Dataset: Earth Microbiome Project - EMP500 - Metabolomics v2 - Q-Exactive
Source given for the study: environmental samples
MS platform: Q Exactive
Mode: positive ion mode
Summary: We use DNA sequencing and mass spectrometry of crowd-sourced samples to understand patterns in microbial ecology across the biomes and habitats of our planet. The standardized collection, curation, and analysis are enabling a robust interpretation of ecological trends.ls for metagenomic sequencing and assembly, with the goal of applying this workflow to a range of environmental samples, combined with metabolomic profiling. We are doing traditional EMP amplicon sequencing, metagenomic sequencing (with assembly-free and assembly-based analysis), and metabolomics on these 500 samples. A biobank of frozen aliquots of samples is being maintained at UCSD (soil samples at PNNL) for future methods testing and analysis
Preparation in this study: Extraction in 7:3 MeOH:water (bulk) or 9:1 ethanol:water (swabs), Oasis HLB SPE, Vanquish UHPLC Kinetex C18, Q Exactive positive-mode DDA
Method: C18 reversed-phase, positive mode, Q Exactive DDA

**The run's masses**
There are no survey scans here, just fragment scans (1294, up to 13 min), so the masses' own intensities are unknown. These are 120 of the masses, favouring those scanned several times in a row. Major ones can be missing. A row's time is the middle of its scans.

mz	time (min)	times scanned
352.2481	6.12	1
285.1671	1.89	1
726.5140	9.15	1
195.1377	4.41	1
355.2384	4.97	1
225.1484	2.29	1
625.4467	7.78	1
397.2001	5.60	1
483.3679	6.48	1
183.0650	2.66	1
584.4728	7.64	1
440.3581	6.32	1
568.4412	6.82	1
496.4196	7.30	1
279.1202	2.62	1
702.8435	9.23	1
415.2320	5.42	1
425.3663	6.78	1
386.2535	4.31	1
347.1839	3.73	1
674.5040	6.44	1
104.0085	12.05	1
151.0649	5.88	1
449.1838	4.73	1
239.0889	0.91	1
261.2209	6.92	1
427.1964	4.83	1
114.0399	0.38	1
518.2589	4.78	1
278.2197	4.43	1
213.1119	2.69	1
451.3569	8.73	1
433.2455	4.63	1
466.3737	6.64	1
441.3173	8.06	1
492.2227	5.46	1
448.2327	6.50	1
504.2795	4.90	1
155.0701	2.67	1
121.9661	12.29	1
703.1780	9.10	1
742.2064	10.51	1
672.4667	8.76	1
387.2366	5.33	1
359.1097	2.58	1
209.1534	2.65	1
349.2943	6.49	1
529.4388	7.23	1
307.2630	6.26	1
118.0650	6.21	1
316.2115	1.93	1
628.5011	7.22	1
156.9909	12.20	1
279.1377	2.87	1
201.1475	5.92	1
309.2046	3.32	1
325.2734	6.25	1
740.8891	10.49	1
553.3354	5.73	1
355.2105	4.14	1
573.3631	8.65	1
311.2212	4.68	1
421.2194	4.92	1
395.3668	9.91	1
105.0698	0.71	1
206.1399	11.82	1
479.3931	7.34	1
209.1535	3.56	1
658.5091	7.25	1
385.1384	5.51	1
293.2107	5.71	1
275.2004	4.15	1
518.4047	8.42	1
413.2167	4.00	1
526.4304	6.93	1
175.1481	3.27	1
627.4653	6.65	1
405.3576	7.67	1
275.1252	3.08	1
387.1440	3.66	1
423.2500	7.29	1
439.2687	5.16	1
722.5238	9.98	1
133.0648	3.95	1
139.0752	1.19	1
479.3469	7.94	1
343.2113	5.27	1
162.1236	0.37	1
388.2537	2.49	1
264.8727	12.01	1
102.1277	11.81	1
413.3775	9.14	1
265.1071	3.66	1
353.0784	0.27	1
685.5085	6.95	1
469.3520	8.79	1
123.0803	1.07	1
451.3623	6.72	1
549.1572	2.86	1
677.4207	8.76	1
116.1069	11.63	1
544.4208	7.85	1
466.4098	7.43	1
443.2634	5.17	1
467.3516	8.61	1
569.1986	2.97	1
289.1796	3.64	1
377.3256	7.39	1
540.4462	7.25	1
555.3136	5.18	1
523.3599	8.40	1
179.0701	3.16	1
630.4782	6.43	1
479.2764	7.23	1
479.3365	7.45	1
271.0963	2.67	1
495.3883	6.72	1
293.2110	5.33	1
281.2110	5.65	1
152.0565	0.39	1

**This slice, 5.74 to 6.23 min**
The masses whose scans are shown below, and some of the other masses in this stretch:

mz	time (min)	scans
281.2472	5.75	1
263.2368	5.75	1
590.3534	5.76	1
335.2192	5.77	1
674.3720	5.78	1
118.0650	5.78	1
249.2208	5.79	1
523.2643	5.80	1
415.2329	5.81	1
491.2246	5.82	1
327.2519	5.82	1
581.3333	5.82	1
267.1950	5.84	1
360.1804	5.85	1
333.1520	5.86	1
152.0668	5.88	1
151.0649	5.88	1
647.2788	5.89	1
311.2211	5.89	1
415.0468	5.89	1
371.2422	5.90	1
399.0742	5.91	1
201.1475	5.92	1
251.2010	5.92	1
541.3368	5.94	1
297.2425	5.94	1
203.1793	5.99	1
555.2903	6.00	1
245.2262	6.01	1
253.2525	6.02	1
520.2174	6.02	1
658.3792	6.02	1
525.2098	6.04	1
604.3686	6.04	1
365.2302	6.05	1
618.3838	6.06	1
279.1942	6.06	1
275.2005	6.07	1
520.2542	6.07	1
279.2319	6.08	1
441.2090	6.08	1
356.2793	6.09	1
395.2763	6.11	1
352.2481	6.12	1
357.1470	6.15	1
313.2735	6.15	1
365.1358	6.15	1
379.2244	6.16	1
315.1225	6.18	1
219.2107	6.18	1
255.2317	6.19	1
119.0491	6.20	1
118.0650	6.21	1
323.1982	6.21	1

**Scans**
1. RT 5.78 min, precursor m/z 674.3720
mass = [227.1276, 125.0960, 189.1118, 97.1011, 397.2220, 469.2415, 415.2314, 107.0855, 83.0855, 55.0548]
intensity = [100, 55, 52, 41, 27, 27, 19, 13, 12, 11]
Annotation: Ranked ion formulas (unconfirmed): C33H56NO13+ 0.20. Fragments with one fitting formula: 125.0960 C8H13O+, 107.0855 C8H11+, 97.1011 C7H13+, 83.0855 C6H11+.

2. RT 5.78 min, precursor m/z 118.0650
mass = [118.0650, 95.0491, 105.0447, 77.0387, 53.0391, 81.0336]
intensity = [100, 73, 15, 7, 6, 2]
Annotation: Best ion formula, uncertain: C8H8N+.

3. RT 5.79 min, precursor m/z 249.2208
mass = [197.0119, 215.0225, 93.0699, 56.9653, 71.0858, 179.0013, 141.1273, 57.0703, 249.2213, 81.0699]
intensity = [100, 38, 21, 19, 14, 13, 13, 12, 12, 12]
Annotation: The ion is C17H29O+. This scan alone may not settle the call. Much of the strong signal is not assigned to this ion.

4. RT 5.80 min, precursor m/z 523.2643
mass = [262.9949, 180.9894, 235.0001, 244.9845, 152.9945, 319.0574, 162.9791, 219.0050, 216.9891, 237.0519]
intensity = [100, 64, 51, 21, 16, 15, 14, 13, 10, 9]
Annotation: Best ion formula, uncertain: C24H44O10P+. (p = 0.57).
Chance of each structure for C24H43O10P [M+H]+:
- CCCCOC(=O)CC(C(=O)OCCCC)P(=O)(O)C(CC(=O)OCCCC)C(=O)OCCCC (in silico), p=0.22
- other, p=0.78
Peak assignments:
- 152.9945 C3H6O5P+
- 162.9791 C4H4O5P+
- 180.9894 C4H6O6P+
- 216.9891 C7H6O6P+
- 219.0050 C7H8O6P+
- 235.0001 C7H8O7P+
- 237.0519 C8H14O6P+
- 244.9845 C8H6O7P+
- 262.9949 C8H8O8P+

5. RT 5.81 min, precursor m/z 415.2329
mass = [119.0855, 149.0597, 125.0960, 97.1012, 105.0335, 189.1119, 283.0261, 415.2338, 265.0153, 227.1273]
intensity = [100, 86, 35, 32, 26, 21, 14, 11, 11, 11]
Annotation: Best ion formula, uncertain: C21H35O8+. This scan alone may not settle the call. (p = 0.87).
Peak assignments:
- 97.1012 C7H13+
- 105.0335 C7H5O+
- 119.0855 C9H11+
- 125.0960 C8H13O+
- 149.0597 C9H9O2+
- 189.1119 C9H17O4+
- 227.1273 C12H19O4+
- 415.2338 precursor

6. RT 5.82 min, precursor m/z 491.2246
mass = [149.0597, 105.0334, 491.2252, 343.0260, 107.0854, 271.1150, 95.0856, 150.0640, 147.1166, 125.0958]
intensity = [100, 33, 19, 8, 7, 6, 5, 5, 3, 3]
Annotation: C24H36NaO9+; most likely C24H36O9 as [M+Na]+. No structure assigned. (p = 0.90). Likely class: Benzene and substituted derivatives.
Peak assignments:
- 95.0856 C7H11+
- 105.0334 C7H5O+
- 107.0854 C8H11+
- 149.0597 C9H9O2+
- 271.1150 C11H20NaO6+
- 491.2252 precursor

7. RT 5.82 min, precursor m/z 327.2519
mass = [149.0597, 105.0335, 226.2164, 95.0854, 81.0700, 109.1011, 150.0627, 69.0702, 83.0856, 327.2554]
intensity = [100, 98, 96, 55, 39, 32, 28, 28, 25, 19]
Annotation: C19H35O4+; most likely C19H34O4 as [M+H]+. No structure assigned. (p = 0.86).
Peak assignments:
- 69.0702 C5H9+
- 81.0700 C6H9+
- 83.0856 C6H11+
- 95.0854 C7H11+
- 105.0335 C7H5O+
- 109.1011 C8H13+
- 149.0597 C9H9O2+
- 327.2554 precursor

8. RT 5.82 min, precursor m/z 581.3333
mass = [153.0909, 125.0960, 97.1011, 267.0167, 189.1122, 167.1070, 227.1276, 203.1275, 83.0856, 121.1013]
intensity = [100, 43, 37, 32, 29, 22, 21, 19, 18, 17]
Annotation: Ranked ion formulas (unconfirmed): C32H45N4O6+ 0.47; C30H50N2O7P+ 0.15. Fragments with one fitting formula: 167.1070 C10H15O2+, 153.0909 C9H13O2+, 125.0960 C8H13O+, 121.1013 C9H13+, 97.1011 C7H13+, 83.0856 C6H11+.

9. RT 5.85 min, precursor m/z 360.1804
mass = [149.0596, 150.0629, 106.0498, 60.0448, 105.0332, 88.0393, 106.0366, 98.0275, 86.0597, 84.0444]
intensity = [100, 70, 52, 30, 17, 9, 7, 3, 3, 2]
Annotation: Best ion formula, uncertain: C20H26NO5+. Another ion of the same compound would help confirm this. (p = 0.73).
Peak assignments:
- 105.0332 C7H5O+
- 149.0596 C9H9O2+

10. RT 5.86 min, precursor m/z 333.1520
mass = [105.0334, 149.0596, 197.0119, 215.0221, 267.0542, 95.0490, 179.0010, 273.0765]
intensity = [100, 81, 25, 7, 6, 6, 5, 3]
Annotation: Best ion formula, uncertain: C18H22NO5+. The selected precursor is its M+1 isotope peak. (p = 0.53)

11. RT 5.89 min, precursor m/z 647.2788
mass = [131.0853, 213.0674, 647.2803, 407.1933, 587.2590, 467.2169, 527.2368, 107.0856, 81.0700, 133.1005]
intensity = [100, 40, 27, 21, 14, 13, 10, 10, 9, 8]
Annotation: Mass differences fit C2H4O2 to 587.2590, C6H12O6 to 467.2169. Fragments with one fitting formula: 131.0853 C10H11+, 107.0856 C8H11+, 81.0700 C6H9+.

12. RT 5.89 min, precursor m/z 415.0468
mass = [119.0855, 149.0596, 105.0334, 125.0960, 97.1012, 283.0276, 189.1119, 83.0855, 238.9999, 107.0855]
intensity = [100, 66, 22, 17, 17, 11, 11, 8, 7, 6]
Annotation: Fragments with one fitting formula: 125.0960 C8H13O+, 119.0855 C9H11+, 107.0855 C8H11+, 97.1012 C7H13+, 83.0855 C6H11+.

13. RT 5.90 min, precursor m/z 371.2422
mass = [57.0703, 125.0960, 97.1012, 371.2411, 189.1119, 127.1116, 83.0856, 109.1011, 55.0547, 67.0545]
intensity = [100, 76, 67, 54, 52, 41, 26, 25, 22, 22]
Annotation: Best ion formula, uncertain: C20H35O6+. (p = 0.88).
Peak assignments:
- 55.0547 C4H7+
- 57.0703 C4H9+
- 67.0545 C5H7+
- 83.0856 C6H11+
- 97.1012 C7H13+
- 109.1011 C8H13+
- 125.0960 C8H13O+
- 127.1116 C8H15O+
- 189.1119 C9H17O4+
- 371.2411 precursor

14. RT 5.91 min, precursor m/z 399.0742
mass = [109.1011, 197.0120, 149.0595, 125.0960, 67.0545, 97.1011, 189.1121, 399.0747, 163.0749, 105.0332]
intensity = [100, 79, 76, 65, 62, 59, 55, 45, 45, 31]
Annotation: Fragments with one fitting formula: 125.0960 C8H13O+, 109.1011 C8H13+, 97.1011 C7H13+, 67.0545 C5H7+.

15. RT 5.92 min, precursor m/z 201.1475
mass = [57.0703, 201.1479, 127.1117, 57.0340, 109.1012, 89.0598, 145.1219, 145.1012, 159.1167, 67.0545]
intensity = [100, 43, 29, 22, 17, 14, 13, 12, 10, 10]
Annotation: The ion is C11H21O3+. (p = 1.00).
Peak assignments:
- 57.0340 C3H5O+
- 57.0703 C4H9+
- 67.0545 C5H7+
- 109.1012 C8H13+
- 127.1117 C8H15O+
- 145.1219 C8H17O2+
- 201.1479 precursor

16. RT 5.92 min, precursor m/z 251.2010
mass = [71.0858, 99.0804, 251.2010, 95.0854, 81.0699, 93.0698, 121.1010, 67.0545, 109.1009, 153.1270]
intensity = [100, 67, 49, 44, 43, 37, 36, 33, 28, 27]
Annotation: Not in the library, but it fragments like FA 18:3;O offset by -44.0262 = -C2H4O. That gives C16H26O2 ([M+H]+). Treat the relationship as a lead only.
Peak assignments:
- 67.0545 C5H7+
- 71.0858 C5H11+
- 81.0699 C6H9+
- 93.0698 C7H9+
- 95.0854 C7H11+
- 99.0804 C6H11O+
- 109.1009 C8H13+
- 121.1010 C9H13+
- 153.1270 C10H17O+
- 251.2010 precursor

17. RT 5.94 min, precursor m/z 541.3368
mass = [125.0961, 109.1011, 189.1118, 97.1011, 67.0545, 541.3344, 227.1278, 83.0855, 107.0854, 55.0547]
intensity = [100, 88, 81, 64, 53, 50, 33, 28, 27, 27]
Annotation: Best ion formula, uncertain: C29H49O9+. Another ion of the same compound would help confirm this. (p = 0.66).
Peak assignments:
- 55.0547 C4H7+
- 67.0545 C5H7+
- 83.0855 C6H11+
- 97.1011 C7H13+
- 107.0854 C8H11+
- 109.1011 C8H13+
- 125.0961 C8H13O+
- 189.1118 C9H17O4+
- 227.1278 C12H19O4+
- 541.3344 precursor

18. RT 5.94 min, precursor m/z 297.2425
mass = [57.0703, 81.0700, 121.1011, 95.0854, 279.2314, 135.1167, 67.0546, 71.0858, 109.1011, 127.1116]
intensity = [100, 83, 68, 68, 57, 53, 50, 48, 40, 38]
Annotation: The ion is C18H33O3+. (p = 1.00).
Peak assignments:
- 57.0703 C4H9+
- 67.0546 C5H7+
- 71.0858 C5H11+
- 81.0700 C6H9+
- 95.0854 C7H11+
- 109.1011 C8H13+
- 121.1011 C9H13+
- 127.1116 C8H15O+
- 135.1167 C10H15+
- 279.2314 C18H31O2+

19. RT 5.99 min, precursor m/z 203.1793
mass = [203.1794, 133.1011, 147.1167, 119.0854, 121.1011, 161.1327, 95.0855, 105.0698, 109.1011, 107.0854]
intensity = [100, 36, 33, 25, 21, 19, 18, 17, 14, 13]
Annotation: The ion is C15H23+. (p = 1.00).
Peak assignments:
- 95.0855 C7H11+
- 105.0698 C8H9+
- 107.0854 C8H11+
- 109.1011 C8H13+
- 119.0854 C9H11+
- 121.1011 C9H13+
- 133.1011 C10H13+
- 147.1167 C11H15+
- 161.1327 C12H17+
- 203.1794 precursor

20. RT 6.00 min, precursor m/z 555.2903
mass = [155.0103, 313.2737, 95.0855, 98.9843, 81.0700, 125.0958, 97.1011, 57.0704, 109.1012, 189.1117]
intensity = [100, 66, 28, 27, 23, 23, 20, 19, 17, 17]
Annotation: Likely the lipid LPI 16:0 (C25H49O12P, [M+H-H2O]+). (p = 0.79).
Peak assignments:
- 57.0704 C4H9+
- 81.0700 C6H9+
- 95.0855 C7H11+
- 97.1011 C7H13+
- 98.9843 H4O4P+
- 109.1012 C8H13+
- 125.0958 C8H13O+
- 155.0103 C3H8O5P+
- 189.1117 C9H17O4+
- 313.2737 C19H37O3+

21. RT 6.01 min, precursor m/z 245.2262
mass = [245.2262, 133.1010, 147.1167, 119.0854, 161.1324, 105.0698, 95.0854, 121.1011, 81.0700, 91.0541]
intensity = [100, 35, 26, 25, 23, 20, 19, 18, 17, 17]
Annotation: The ion is C18H29+. (p = 1.00).
Peak assignments:
- 81.0700 C6H9+
- 91.0541 C7H7+
- 95.0854 C7H11+
- 105.0698 C8H9+
- 119.0854 C9H11+
- 121.1011 C9H13+
- 133.1010 C10H13+
- 147.1167 C11H15+
- 161.1324 C12H17+
- 245.2262 precursor

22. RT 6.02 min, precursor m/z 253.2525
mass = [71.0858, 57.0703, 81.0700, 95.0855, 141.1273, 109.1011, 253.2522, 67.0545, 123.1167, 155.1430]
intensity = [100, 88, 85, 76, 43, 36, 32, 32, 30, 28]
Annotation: The ion is C17H33O+. (p = 1.00).
Peak assignments:
- 57.0703 C4H9+
- 67.0545 C5H7+
- 71.0858 C5H11+
- 81.0700 C6H9+
- 95.0855 C7H11+
- 109.1011 C8H13+
- 123.1167 C9H15+
- 141.1273 C9H17O+
- 155.1430 C10H19O+
- 253.2522 precursor

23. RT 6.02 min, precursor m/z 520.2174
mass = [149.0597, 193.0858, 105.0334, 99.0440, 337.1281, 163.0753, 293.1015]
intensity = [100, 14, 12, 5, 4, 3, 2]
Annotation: C26H34NO10+; most likely C26H30O10 as [M+NH4]+. No structure assigned. (p = 0.97).
Chance of each structure for C26H30O10 [M+NH4]+:
- O=C(CCC(=O)OCCOCCOC(=O)c1ccccc1)OCCOCCOC(=O)c1ccccc1 (in silico), p=0.23
- other, p=0.77
Peak assignments:
- 99.0440 C5H7O2+
- 105.0334 C7H5O+
- 149.0597 C9H9O2+
- 193.0858 C11H13O3+
- 337.1281 C17H21O7+

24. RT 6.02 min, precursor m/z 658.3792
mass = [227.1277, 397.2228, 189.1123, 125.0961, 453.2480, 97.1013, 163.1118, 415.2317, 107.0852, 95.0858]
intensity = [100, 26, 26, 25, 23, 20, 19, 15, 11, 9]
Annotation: C33H56NO12+; most likely C33H52O12 as [M+NH4]+. No structure assigned. (p = 0.76).
Peak assignments:
- 95.0858 C7H11+
- 97.1013 C7H13+
- 107.0852 C8H11+
- 125.0961 C8H13O+
- 163.1118 C11H15O+
- 189.1123 C9H17O4+
- 227.1277 C12H19O4+
- 397.2228 C21H33O7+
- 415.2317 C21H35O8+
- 453.2480 C24H37O8+

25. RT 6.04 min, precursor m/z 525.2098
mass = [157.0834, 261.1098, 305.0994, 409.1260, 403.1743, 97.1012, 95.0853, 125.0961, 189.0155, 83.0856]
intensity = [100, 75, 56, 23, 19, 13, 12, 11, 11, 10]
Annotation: C27H34NaO9+; most likely C27H34O9 as [M+Na]+. No structure assigned. (p = 0.95). Likely class: Benzene and substituted derivatives.
Peak assignments:
- 83.0856 C6H11+
- 95.0853 C7H11+
- 97.1012 C7H13+
- 125.0961 C8H13O+
- 157.0834 C6H14NaO3+
- 189.0155 C8H6NaO4+
- 261.1098 C13H18NaO4+
- 305.0994 C14H18NaO6+
- 403.1743 C22H27O7+
- 409.1260 C21H22NaO7+

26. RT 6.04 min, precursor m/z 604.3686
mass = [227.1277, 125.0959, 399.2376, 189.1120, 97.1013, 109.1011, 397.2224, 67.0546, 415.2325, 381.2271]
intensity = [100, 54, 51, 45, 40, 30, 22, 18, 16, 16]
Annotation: Best ion formula, uncertain: C30H54NO11+.
Peak assignments:
- 67.0546 C5H7+
- 97.1013 C7H13+
- 109.1011 C8H13+
- 125.0959 C8H13O+
- 189.1120 C9H17O4+
- 227.1277 C12H19O4+
- 381.2271 C21H33O6+
- 397.2224 C21H33O7+
- 399.2376 C21H35O7+
- 415.2325 C21H35O8+

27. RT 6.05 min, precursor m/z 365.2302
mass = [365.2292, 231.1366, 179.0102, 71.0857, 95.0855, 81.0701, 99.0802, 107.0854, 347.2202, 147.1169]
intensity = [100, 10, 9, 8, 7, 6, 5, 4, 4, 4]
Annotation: Mass differences fit H2O to 347.2202. Fragments with one fitting formula: 147.1169 C11H15+, 107.0854 C8H11+, 99.0802 C6H11O+, 95.0855 C7H11+, 81.0701 C6H9+, 71.0857 C5H11+.

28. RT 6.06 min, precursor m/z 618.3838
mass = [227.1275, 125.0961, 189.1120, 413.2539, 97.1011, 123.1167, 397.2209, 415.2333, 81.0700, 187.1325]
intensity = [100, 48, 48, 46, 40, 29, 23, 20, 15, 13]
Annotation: Best ion formula, uncertain: C31H56NO11+.
Peak assignments:
- 81.0700 C6H9+
- 97.1011 C7H13+
- 123.1167 C9H15+
- 125.0961 C8H13O+
- 187.1325 C10H19O3+
- 189.1120 C9H17O4+
- 227.1275 C12H19O4+
- 397.2209 C21H33O7+
- 413.2539 C22H37O7+
- 415.2333 C21H35O8+

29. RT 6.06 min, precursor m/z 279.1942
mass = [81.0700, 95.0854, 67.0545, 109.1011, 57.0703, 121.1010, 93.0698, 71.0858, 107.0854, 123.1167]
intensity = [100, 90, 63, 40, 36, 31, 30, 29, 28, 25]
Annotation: The ion is C17H27O3+. (p = 0.98).
Peak assignments:
- 57.0703 C4H9+
- 67.0545 C5H7+
- 71.0858 C5H11+
- 81.0700 C6H9+
- 93.0698 C7H9+
- 95.0854 C7H11+
- 107.0854 C8H11+
- 109.1011 C8H13+
- 121.1010 C9H13+
- 123.1167 C9H15+

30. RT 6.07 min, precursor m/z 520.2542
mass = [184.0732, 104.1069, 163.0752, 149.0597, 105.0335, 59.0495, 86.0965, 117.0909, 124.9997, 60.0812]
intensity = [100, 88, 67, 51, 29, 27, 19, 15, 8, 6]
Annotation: Comes out with scan 25, and the two masses fit one molecule, C27H34O9, as [M+Na]+ there and [M+NH4]+ here. Going by this scan only: Ranked ion formulas (unconfirmed): C27H38NO9+ 0.72. If C27H38NO9+: fragment formulas: 163.0752 C10H11O2+, 149.0597 C9H9O2+, 117.0909 C6H13O2+, 105.0335 C7H5O+, 59.0495 C3H7O+.

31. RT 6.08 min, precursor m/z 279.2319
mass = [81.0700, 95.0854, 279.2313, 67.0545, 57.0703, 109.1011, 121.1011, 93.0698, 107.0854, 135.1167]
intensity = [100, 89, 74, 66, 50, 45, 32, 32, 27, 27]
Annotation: The ion is C18H31O2+. (p = 1.00).
Peak assignments:
- 57.0703 C4H9+
- 67.0545 C5H7+
- 81.0700 C6H9+
- 93.0698 C7H9+
- 95.0854 C7H11+
- 107.0854 C8H11+
- 109.1011 C8H13+
- 121.1011 C9H13+
- 135.1167 C10H15+
- 279.2313 precursor

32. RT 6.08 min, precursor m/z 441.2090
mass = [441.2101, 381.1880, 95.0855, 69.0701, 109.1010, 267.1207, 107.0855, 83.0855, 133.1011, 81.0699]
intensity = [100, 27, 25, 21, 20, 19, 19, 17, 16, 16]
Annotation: C20H34NaO9+; most likely C20H34O9 as [M+Na]+. No structure assigned. This scan alone may not settle the call. (p = 0.72).
Peak assignments:
- 69.0701 C5H9+
- 81.0699 C6H9+
- 83.0855 C6H11+
- 95.0855 C7H11+
- 107.0855 C8H11+
- 109.1010 C8H13+
- 133.1011 C10H13+
- 267.1207 C12H20NaO5+
- 381.1880 C18H30NaO7+
- 441.2101 precursor

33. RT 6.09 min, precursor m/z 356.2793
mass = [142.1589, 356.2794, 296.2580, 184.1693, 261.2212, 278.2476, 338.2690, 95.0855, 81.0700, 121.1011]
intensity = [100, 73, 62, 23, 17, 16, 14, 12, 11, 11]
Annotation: C20H38NO4+; most likely C20H37NO4 as [M+H]+. No structure assigned. (p = 0.81).
Peak assignments:
- 81.0700 C6H9+
- 95.0855 C7H11+
- 121.1011 C9H13+
- 142.1589 C9H20N+
- 184.1693 C11H22NO+
- 261.2212 C18H29O+
- 278.2476 C18H32NO+
- 296.2580 C18H34NO2+
- 338.2690 C20H36NO3+
- 356.2794 precursor

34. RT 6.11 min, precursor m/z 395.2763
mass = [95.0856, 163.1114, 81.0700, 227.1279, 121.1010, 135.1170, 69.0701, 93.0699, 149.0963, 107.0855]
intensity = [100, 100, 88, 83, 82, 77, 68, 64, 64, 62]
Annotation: Fragments with one fitting formula: 163.1114 C11H15O+, 149.0963 C10H13O+, 135.1170 C10H15+, 121.1010 C9H13+, 107.0855 C8H11+, 95.0856 C7H11+, 93.0699 C7H9+, 81.0700 C6H9+, 69.0701 C5H9+.

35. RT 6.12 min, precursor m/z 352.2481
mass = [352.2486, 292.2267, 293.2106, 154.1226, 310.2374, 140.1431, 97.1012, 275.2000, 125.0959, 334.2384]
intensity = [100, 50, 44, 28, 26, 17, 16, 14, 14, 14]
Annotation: The ion is C20H34NO4+. (p = 0.99).
Peak assignments:
- 97.1012 C7H13+
- 125.0959 C8H13O+
- 140.1431 C9H18N+
- 154.1226 C9H16NO+
- 275.2000 C18H27O2+
- 292.2267 C18H30NO2+
- 293.2106 C18H29O3+
- 310.2374 C18H32NO3+
- 334.2384 C20H32NO3+
- 352.2486 precursor

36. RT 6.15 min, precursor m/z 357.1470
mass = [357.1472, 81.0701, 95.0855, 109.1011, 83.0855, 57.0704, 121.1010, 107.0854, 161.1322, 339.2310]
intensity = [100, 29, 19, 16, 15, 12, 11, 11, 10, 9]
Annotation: Fragments with one fitting formula: 161.1322 C12H17+, 121.1010 C9H13+, 109.1011 C8H13+, 107.0854 C8H11+, 95.0855 C7H11+, 83.0855 C6H11+, 81.0701 C6H9+.

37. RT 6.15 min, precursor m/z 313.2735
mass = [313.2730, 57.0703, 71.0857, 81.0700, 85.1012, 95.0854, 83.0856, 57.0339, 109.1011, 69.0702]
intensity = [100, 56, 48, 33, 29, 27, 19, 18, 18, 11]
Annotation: The ion is C19H37O3+. (p = 1.00).
Peak assignments:
- 57.0339 C3H5O+
- 57.0703 C4H9+
- 69.0702 C5H9+
- 71.0857 C5H11+
- 81.0700 C6H9+
- 83.0856 C6H11+
- 85.1012 C6H13+
- 95.0854 C7H11+
- 109.1011 C8H13+
- 313.2730 precursor

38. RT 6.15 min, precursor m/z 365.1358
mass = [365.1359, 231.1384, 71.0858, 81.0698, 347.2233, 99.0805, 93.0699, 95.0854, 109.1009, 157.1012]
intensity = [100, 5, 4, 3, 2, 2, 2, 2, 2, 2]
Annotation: Best ion formula, uncertain: C20H22NaO5+. (p = 0.86).
Peak assignments:
- 71.0858 C5H11+
- 81.0698 C6H9+
- 93.0699 C7H9+
- 95.0854 C7H11+
- 99.0805 C6H11O+
- 109.1009 C8H13+
- 157.1012 C12H13+
- 231.1384 C15H19O2+
- 365.1359 precursor

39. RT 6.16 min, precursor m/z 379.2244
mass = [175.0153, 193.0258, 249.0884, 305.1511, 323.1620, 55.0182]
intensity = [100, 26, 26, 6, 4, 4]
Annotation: Best ion formula, uncertain: C20H36KO4+. Another ion of the same compound would help confirm this. (p = 0.80).
Peak assignments:
- 175.0153 C8H8KO2+
- 193.0258 C8H10KO3+
- 249.0884 C12H18KO3+
- 305.1511 C16H26KO3+
- 323.1620 C16H28KO4+

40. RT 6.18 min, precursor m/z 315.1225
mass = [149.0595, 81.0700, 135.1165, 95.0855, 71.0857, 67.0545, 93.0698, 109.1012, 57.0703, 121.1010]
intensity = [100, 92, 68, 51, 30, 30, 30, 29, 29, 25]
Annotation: C18H19O5+; most likely C18H18O5 as [M+H]+. No structure assigned. (p = 0.84).
Peak assignments:
- 57.0703 C4H9+
- 67.0545 C5H7+
- 71.0857 C5H11+
- 81.0700 C6H9+
- 93.0698 C7H9+
- 95.0855 C7H11+
- 109.1012 C8H13+
- 121.1010 C9H13+
- 135.1165 C10H15+
- 149.0595 C9H9O2+

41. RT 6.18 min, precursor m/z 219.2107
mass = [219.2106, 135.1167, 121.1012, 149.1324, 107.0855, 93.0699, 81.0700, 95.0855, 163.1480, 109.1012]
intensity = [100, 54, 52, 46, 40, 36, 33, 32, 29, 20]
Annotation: The ion is C16H27+. (p = 1.00).
Peak assignments:
- 81.0700 C6H9+
- 93.0699 C7H9+
- 95.0855 C7H11+
- 107.0855 C8H11+
- 109.1012 C8H13+
- 121.1012 C9H13+
- 135.1167 C10H15+
- 149.1324 C11H17+
- 163.1480 C12H19+
- 219.2106 precursor

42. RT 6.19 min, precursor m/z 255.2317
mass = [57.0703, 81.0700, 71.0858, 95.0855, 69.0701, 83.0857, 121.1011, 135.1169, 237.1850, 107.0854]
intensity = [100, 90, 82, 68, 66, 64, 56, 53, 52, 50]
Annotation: The ion is C16H31O2+. (p = 1.00). Likely class: Fatty Acyls.
Peak assignments:
- 57.0703 C4H9+
- 69.0701 C5H9+
- 71.0858 C5H11+
- 81.0700 C6H9+
- 83.0857 C6H11+
- 95.0855 C7H11+
- 107.0854 C8H11+
- 121.1011 C9H13+
- 135.1169 C10H15+

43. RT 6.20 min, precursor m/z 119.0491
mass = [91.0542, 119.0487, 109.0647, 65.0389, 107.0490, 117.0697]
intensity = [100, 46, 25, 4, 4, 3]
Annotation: The ion is C8H7O+. (p = 1.00).
Peak assignments:
- 65.0389 C5H5+
- 91.0542 C7H7+
- 119.0487 precursor

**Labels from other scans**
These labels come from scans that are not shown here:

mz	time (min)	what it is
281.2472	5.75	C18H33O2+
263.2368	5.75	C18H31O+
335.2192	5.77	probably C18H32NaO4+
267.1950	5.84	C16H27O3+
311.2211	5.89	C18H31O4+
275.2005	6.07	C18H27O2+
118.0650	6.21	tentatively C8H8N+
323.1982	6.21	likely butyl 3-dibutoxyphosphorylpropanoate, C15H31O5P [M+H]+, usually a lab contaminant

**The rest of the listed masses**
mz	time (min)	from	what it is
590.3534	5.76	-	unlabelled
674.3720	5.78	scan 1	unlabelled
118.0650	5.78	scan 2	tentatively C8H8N+
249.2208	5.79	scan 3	probably C17H29O+ (the spectrum may be mixed)
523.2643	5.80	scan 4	tentatively C24H44O10P+
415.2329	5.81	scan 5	tentatively C21H35O8+
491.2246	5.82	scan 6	probably C24H36O9 [M+Na]+
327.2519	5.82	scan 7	probably C19H34O4 [M+H]+
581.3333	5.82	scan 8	unlabelled
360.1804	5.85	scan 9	tentatively C20H26NO5+
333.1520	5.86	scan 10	perhaps an isotope peak of C18H22NO5+
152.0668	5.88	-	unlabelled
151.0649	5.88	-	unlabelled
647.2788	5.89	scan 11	unlabelled
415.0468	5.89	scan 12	unlabelled
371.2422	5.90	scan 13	tentatively C20H35O6+
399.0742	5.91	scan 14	unlabelled
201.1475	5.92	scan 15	C11H21O3+
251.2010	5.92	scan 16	probably C16H26O2 [M+H]+
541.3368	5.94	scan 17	tentatively C29H49O9+
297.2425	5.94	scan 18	C18H33O3+
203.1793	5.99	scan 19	C15H23+
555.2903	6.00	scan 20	likely LPI 16:0, C25H49O12P [M+H-H2O]+
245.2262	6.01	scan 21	C18H29+
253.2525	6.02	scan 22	C17H33O+
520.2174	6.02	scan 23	probably C26H30O10 [M+NH4]+
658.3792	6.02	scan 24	probably C33H52O12 [M+NH4]+
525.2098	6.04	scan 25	probably C27H34O9 [M+Na]+
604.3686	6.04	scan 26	tentatively C30H54NO11+
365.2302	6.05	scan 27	unlabelled
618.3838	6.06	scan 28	tentatively C31H56NO11+
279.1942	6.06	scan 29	C17H27O3+
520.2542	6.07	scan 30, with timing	probably [M+NH4]+ of the molecule that gives 525.2098 (C27H34O9)
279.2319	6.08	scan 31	C18H31O2+
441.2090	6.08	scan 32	probably C20H34O9 [M+Na]+
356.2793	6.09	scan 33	probably C20H37NO4 [M+H]+
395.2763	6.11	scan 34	unlabelled
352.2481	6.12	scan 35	C20H34NO4+
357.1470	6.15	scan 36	unlabelled
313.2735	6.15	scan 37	C19H37O3+
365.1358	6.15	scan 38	tentatively C20H22NaO5+
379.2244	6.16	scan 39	tentatively C20H36KO4+
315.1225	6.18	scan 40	probably C18H18O5 [M+H]+
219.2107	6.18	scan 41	C16H27+
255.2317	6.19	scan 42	C16H31O2+
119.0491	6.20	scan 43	C8H7O+

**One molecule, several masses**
- At 6.04 min, 2 masses probably come from one molecule, C27H34O9: 525.2098 [M+Na]+ and 520.2542 [M+NH4]+.